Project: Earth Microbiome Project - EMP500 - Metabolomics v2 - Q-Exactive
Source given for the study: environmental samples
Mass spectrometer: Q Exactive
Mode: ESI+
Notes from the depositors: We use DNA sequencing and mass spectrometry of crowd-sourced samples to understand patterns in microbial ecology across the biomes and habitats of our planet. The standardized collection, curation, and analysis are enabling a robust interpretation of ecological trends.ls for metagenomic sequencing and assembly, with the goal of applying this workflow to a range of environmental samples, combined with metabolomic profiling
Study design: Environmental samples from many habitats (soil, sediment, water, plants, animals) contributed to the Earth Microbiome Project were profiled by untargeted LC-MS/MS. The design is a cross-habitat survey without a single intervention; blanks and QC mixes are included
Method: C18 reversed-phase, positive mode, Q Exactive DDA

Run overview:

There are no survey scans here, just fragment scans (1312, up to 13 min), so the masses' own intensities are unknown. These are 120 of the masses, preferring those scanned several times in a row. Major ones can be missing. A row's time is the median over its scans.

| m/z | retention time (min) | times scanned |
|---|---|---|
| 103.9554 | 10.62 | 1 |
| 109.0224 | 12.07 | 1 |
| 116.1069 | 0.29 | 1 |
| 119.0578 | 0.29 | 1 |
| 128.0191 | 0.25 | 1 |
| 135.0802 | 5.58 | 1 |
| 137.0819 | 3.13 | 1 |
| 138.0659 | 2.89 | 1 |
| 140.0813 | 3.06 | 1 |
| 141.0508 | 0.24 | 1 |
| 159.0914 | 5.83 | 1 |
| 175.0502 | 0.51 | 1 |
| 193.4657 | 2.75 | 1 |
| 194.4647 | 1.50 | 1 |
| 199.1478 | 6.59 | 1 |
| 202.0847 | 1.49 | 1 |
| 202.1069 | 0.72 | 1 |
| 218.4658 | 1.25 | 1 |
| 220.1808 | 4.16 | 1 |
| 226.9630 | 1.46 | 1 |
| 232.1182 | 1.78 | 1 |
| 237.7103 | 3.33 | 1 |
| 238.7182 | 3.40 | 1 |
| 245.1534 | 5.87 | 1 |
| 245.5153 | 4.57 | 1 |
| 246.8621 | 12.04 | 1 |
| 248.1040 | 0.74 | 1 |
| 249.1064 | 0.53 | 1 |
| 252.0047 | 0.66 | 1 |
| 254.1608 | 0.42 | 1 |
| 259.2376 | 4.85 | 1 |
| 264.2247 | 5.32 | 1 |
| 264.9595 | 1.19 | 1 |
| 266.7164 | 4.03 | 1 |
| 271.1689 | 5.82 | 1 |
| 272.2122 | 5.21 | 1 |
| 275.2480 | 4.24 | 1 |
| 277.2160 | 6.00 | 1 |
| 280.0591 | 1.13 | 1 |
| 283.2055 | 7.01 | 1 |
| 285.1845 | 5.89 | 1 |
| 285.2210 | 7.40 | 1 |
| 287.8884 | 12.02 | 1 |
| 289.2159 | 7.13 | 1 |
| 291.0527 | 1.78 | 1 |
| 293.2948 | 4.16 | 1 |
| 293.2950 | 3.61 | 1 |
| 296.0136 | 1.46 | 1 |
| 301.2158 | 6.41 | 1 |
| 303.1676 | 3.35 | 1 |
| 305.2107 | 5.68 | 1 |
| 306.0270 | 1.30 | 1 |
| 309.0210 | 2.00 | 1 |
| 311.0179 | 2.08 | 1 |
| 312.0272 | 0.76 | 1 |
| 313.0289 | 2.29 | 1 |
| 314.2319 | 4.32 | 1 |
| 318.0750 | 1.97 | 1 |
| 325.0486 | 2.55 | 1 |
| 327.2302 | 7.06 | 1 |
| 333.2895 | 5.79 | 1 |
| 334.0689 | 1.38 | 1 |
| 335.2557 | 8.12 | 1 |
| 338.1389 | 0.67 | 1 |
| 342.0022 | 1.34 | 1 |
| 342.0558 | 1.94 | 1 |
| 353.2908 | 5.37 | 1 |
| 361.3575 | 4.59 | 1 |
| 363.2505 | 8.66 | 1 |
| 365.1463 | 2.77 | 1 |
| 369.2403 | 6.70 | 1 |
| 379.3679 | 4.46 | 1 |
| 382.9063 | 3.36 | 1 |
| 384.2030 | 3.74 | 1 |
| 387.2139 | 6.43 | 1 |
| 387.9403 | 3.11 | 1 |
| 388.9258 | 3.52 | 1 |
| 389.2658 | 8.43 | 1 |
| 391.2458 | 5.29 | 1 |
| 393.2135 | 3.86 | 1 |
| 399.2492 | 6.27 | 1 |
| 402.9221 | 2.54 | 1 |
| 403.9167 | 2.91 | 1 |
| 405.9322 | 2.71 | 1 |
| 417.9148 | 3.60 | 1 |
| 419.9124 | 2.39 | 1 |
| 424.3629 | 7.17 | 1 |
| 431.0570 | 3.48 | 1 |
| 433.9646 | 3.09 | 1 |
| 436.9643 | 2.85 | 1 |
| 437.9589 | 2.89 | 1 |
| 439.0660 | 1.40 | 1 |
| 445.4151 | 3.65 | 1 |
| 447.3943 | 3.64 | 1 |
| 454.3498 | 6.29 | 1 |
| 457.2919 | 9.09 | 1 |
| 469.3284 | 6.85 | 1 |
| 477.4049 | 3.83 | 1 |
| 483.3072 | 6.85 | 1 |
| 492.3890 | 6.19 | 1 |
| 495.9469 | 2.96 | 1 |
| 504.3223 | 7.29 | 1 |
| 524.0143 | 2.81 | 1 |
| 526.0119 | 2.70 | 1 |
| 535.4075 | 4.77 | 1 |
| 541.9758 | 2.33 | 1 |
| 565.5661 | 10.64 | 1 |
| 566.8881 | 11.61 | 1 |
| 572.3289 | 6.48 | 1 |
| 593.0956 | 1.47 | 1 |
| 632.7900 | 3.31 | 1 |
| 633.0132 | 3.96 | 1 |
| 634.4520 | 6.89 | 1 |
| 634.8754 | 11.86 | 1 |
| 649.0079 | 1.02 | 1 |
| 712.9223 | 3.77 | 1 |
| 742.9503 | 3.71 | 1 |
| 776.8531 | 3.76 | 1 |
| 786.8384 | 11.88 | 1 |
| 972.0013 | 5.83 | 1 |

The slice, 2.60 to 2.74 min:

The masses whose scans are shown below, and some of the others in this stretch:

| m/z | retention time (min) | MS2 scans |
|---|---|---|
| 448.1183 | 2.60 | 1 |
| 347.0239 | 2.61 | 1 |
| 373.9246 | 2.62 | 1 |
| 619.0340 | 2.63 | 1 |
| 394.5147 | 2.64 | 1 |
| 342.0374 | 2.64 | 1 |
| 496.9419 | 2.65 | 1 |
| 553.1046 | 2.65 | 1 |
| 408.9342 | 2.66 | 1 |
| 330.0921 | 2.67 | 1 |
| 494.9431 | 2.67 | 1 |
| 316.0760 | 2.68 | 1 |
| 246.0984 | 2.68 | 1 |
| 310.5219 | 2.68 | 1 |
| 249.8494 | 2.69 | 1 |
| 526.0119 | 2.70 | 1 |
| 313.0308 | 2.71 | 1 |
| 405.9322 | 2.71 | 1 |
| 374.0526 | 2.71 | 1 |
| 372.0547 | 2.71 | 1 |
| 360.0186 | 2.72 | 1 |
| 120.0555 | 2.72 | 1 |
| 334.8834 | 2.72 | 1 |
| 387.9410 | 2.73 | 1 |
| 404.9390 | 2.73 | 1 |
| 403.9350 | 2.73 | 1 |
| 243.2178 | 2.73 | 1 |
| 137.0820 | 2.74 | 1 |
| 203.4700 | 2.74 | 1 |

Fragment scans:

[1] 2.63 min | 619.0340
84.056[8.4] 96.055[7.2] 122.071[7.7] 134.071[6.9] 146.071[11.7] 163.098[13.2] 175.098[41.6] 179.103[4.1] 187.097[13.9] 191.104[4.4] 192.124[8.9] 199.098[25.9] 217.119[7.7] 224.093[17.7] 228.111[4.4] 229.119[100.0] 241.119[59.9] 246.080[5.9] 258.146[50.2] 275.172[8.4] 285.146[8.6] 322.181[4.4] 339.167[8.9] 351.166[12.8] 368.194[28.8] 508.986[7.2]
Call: Low-mass fragments fit 163.098 C8H11N4+, 146.071 C8H8N3+, 134.071 C7H8N3+, 122.071 C6H8N3+, 96.055 C4H6N3+, 84.056 C3H6N3+.

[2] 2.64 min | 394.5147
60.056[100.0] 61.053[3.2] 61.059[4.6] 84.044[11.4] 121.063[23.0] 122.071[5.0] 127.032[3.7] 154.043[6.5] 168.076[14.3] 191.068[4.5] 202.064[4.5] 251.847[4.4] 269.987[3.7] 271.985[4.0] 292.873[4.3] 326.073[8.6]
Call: Low-mass fragments fit 168.076 C7H10N3O2+, 84.044 C4H6NO+.

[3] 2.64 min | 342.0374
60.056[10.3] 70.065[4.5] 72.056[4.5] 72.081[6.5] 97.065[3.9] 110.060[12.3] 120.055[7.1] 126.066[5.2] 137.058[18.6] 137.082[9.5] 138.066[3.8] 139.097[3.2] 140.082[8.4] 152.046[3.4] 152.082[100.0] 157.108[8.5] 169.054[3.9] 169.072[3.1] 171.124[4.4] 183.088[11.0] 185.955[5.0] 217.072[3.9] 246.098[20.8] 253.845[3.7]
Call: Low-mass fragments fit 152.082 C7H10N3O+, 140.082 C6H10N3O+, 137.082 C6H9N4+, 126.066 C5H8N3O+, 120.055 C6H6N3+, 110.060 C6H8NO+, 72.081 C4H10N+.

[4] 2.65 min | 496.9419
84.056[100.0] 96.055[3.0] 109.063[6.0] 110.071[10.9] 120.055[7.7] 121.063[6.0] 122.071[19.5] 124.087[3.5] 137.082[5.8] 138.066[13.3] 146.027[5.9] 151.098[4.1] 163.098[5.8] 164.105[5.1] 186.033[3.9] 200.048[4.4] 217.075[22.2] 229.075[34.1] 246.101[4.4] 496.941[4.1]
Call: Low-mass fragments fit 163.098 C8H11N4+, 138.066 C6H8N3O+, 137.082 C6H9N4+, 122.071 C6H8N3+, 120.055 C6H6N3+, 110.071 C5H8N3+, 84.056 C3H6N3+.

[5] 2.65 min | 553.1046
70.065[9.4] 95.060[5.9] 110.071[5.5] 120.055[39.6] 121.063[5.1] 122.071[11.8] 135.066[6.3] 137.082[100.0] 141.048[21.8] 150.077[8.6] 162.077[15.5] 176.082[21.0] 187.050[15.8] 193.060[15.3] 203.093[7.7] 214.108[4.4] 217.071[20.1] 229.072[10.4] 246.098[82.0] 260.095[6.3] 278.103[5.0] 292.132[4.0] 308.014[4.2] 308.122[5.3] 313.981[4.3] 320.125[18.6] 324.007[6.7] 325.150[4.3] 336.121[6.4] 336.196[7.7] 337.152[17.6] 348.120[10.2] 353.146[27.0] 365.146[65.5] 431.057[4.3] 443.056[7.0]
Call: Likely formula C22H21BrN10O3 ([M+H]+, ion C22H22BrN10O3+). Confidence 0.95. Likely class: Pyrroloazepines.
Assigned peaks: 70.065: C4H8N+; 95.060: C5H7N2+; 110.071: C5H8N3+; 120.055: C6H6N3+; 122.071: C6H8N3+; 135.066: C6H7N4+; 137.082: C6H9N4+; 150.077: C6H8N5+; 162.077: C7H8N5+; 176.082: C9H10N3O+; 187.050: C10H7N2O2+; 193.060: C9H9N2O3+; 203.093: C10H11N4O+; 214.108: C11H12N5+; 217.071: C10H9N4O2+; 229.072: C11H9N4O2+; 246.098: C11H12N5O2+; 278.103: C15H12N5O+; 308.014: C11H11BrN5O+; 313.981: C15H9BrNO2+; 320.125: C16H14N7O+; 337.152: C16H17N8O+; 348.120: C17H14N7O2+; 353.146: C16H17N8O2+ loss of C6H5BrN2O; 365.146: C17H17N8O2+ loss of C5H5BrN2O; 431.057: C16H16BrN8O2+ loss of C6H6N2O; 443.056: C17H16BrN8O2+ loss of C5H6N2O
Possible structures for C22H21BrN10O3 [M+H]+ (probability): N=C1NC(=C2CCNC(=O)c3[nH]ccc32)C(=O)N1c1[nH]c(=N)[nH]c1C=CCNC(=O)c1cc(Br)c[nH]1 (0.11); stylissazole C, N=c1[nH]cc(C2NC3=NC(=C4CCNC(=O)c5[nH]ccc54)C(=O)N3C2CNC(=O)c2cc(Br)c[nH]2)[nH]1 (0.05); none of these (0.84)

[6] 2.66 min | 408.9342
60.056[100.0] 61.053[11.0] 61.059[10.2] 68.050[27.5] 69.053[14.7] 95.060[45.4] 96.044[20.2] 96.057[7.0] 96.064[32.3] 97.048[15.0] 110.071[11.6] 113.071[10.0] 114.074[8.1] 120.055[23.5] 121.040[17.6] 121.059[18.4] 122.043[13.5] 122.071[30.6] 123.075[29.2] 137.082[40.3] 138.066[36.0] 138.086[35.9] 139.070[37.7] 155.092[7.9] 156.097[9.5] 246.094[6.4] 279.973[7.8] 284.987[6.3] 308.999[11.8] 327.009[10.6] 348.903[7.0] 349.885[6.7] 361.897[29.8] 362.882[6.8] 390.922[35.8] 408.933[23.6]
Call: Low-mass fragments fit 155.092 C6H11N4O+, 138.066 C6H8N3O+, 137.082 C6H9N4+, 122.071 C6H8N3+, 120.055 C6H6N3+, 113.071 C5H9N2O+, 110.071 C5H8N3+, 96.044 C5H6NO+, 95.060 C5H7N2+, 68.050 C4H6N+.

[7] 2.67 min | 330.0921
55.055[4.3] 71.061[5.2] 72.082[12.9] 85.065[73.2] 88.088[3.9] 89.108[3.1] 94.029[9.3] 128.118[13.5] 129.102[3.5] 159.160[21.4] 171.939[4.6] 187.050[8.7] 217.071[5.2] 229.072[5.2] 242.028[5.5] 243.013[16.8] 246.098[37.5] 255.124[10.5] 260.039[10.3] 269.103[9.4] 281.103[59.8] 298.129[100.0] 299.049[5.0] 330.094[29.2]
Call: Low-mass fragments fit 128.118 C6H14N3+, 94.029 C5H4NO+, 85.065 C5H9O+.

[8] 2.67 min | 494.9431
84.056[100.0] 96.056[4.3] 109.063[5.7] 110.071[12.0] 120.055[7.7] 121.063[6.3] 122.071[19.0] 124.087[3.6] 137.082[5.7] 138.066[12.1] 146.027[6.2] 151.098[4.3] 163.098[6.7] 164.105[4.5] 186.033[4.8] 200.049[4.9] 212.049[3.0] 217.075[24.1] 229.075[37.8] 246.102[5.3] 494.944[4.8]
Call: Low-mass fragments fit 163.098 C8H11N4+, 138.066 C6H8N3O+, 137.082 C6H9N4+, 122.071 C6H8N3+, 120.055 C6H6N3+, 110.071 C5H8N3+, 84.056 C3H6N3+.

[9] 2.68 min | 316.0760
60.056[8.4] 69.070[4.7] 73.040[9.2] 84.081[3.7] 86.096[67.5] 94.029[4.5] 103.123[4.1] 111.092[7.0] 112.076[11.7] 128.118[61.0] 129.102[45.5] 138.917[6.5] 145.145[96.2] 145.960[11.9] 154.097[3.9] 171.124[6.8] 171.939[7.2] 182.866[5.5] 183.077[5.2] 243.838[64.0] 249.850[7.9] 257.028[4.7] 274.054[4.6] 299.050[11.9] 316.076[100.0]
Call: Mass differences fit NH3 to 299.050. Low-mass fragments fit 112.076 C6H10NO+, 111.092 C6H11N2+, 86.096 C5H12N+, 73.040 C2H5N2O+. Commonly read as 86.096 (leucine or isoleucine immonium), though other structures fit.

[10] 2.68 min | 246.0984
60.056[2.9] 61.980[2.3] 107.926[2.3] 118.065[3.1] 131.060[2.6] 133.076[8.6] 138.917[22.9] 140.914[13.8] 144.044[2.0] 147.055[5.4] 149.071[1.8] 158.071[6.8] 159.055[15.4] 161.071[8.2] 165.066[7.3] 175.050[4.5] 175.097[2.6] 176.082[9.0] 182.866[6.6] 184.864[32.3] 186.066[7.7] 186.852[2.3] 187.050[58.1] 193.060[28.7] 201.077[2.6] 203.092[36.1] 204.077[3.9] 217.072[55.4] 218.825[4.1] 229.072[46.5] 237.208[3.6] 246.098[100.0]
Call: The ion is C11H12N5O2+. Confidence 1.00.
Assigned peaks: 118.065: C8H8N+ loss of C3H4N4O2; 131.060: C8H7N2+ loss of C3H5N3O2; 133.076: C8H9N2+ loss of C3H3N3O2; 147.055: C8H7N2O+ loss of C3H5N3O; 158.071: C9H8N3+ loss of C2H4N2O2; 159.055: C9H7N2O+ loss of C2H5N3O; 161.071: C9H9N2O+ loss of C2H3N3O; 165.066: C8H9N2O2+ loss of C3H3N3; 175.050: C9H7N2O2+ loss of C2H5N3; 175.097: C9H11N4+ loss of C2HNO2; 176.082: C9H10N3O+ loss of C2H2N2O; 186.066: C10H8N3O+ loss of CH4N2O; 187.050: C10H7N2O2+ loss of CH5N3; 201.077: C10H9N4O+ loss of CH3NO; 203.092: C10H11N4O+ loss of HNCO; 204.077: C10H10N3O2+ loss of CH2N2; 217.072: C10H9N4O2+ loss of CH3N; 229.072: C11H9N4O2+ loss of NH3; 246.098: C11H12N5O2+ precursor

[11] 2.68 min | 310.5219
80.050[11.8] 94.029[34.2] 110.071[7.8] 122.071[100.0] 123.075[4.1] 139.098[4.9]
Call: Low-mass fragments fit 110.071 C5H8N3+, 94.029 C5H4NO+, 80.050 C5H6N+.

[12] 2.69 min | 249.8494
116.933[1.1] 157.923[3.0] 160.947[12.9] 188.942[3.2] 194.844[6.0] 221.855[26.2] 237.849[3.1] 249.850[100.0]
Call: The ion is C5H2Br2NO+. Confidence 0.98.
Assigned peaks: 116.933: C3H2Br+ loss of C2BrNO; 157.923: C4HBrNO+ loss of CHBr; 194.844: C3HBr2+ loss of C2HNO; 221.855: C4H2Br2N+ loss of CO; 249.850: C5H2Br2NO+ precursor
Possible structures for C5H3Br2NO2 [M+H-H2O]+ (probability): 4,5-dibromo-1H-pyrrole-2-carboxylic acid, O=C(O)c1cc(Br)c(Br)[nH]1 (0.19); none of these (0.81)

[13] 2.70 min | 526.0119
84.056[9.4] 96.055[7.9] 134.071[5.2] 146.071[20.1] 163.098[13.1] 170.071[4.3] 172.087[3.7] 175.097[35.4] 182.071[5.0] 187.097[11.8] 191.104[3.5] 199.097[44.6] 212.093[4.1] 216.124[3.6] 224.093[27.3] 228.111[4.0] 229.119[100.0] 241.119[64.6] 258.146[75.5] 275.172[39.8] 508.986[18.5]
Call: Mass differences fit NH3 to 508.986. Low-mass fragments fit 163.098 C8H11N4+, 146.071 C8H8N3+, 134.071 C7H8N3+, 96.055 C4H6N3+, 84.056 C3H6N3+.

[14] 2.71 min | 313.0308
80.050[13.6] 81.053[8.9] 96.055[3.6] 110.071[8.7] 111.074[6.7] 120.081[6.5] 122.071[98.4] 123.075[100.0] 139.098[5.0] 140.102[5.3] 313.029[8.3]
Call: Low-mass fragments fit 110.071 C5H8N3+, 80.050 C5H6N+.

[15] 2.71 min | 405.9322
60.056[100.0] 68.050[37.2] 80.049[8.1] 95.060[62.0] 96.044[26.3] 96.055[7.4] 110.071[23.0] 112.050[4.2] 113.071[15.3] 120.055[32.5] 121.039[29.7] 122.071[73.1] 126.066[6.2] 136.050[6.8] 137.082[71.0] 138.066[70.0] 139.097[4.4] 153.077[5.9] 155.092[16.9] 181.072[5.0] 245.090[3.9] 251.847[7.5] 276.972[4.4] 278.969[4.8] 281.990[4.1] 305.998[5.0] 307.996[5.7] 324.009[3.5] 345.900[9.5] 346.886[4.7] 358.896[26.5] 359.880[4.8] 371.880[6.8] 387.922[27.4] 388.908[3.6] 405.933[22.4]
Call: Mass differences fit H2O to 387.922. Low-mass fragments fit 155.092 C6H11N4O+, 153.077 C6H9N4O+, 138.066 C6H8N3O+, 137.082 C6H9N4+, 126.066 C5H8N3O+, 122.071 C6H8N3+, 120.055 C6H6N3+, 113.071 C5H9N2O+, 110.071 C5H8N3+, 96.055 C4H6N3+, 96.044 C5H6NO+, 95.060 C5H7N2+, 80.049 C5H6N+, 68.050 C4H6N+. Commonly read as 110.071 (histidine immonium), though other structures fit.

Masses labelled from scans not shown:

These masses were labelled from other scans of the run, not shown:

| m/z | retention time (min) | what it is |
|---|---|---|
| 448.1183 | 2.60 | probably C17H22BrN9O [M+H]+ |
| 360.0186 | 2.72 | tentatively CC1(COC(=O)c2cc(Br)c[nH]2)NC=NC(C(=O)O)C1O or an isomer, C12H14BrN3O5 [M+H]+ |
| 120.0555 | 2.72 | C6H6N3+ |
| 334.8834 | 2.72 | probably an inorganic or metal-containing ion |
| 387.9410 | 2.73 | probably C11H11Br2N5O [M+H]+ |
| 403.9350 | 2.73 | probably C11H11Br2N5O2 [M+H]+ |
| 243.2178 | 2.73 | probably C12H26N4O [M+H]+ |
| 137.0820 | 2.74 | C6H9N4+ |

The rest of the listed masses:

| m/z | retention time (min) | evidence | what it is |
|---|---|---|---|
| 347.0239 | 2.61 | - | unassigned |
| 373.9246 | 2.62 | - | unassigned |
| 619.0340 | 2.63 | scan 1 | unassigned |
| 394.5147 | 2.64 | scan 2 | unassigned |
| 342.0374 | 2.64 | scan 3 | unassigned |
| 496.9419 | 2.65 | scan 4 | unassigned |
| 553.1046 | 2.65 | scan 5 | probably C22H21BrN10O3 [M+H]+ |
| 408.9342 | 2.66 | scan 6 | unassigned |
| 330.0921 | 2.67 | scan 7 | unassigned |
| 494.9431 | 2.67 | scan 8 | unassigned |
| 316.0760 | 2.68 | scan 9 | unassigned |
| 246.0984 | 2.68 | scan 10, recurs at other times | C11H12N5O2+ (perhaps background, or a peak's tail) |
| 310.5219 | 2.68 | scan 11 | unassigned |
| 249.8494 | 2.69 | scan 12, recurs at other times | C5H2Br2NO+ (perhaps background, or a peak's tail) |
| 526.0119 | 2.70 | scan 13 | unassigned |
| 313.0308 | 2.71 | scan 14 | unassigned |
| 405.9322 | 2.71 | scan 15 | unassigned |
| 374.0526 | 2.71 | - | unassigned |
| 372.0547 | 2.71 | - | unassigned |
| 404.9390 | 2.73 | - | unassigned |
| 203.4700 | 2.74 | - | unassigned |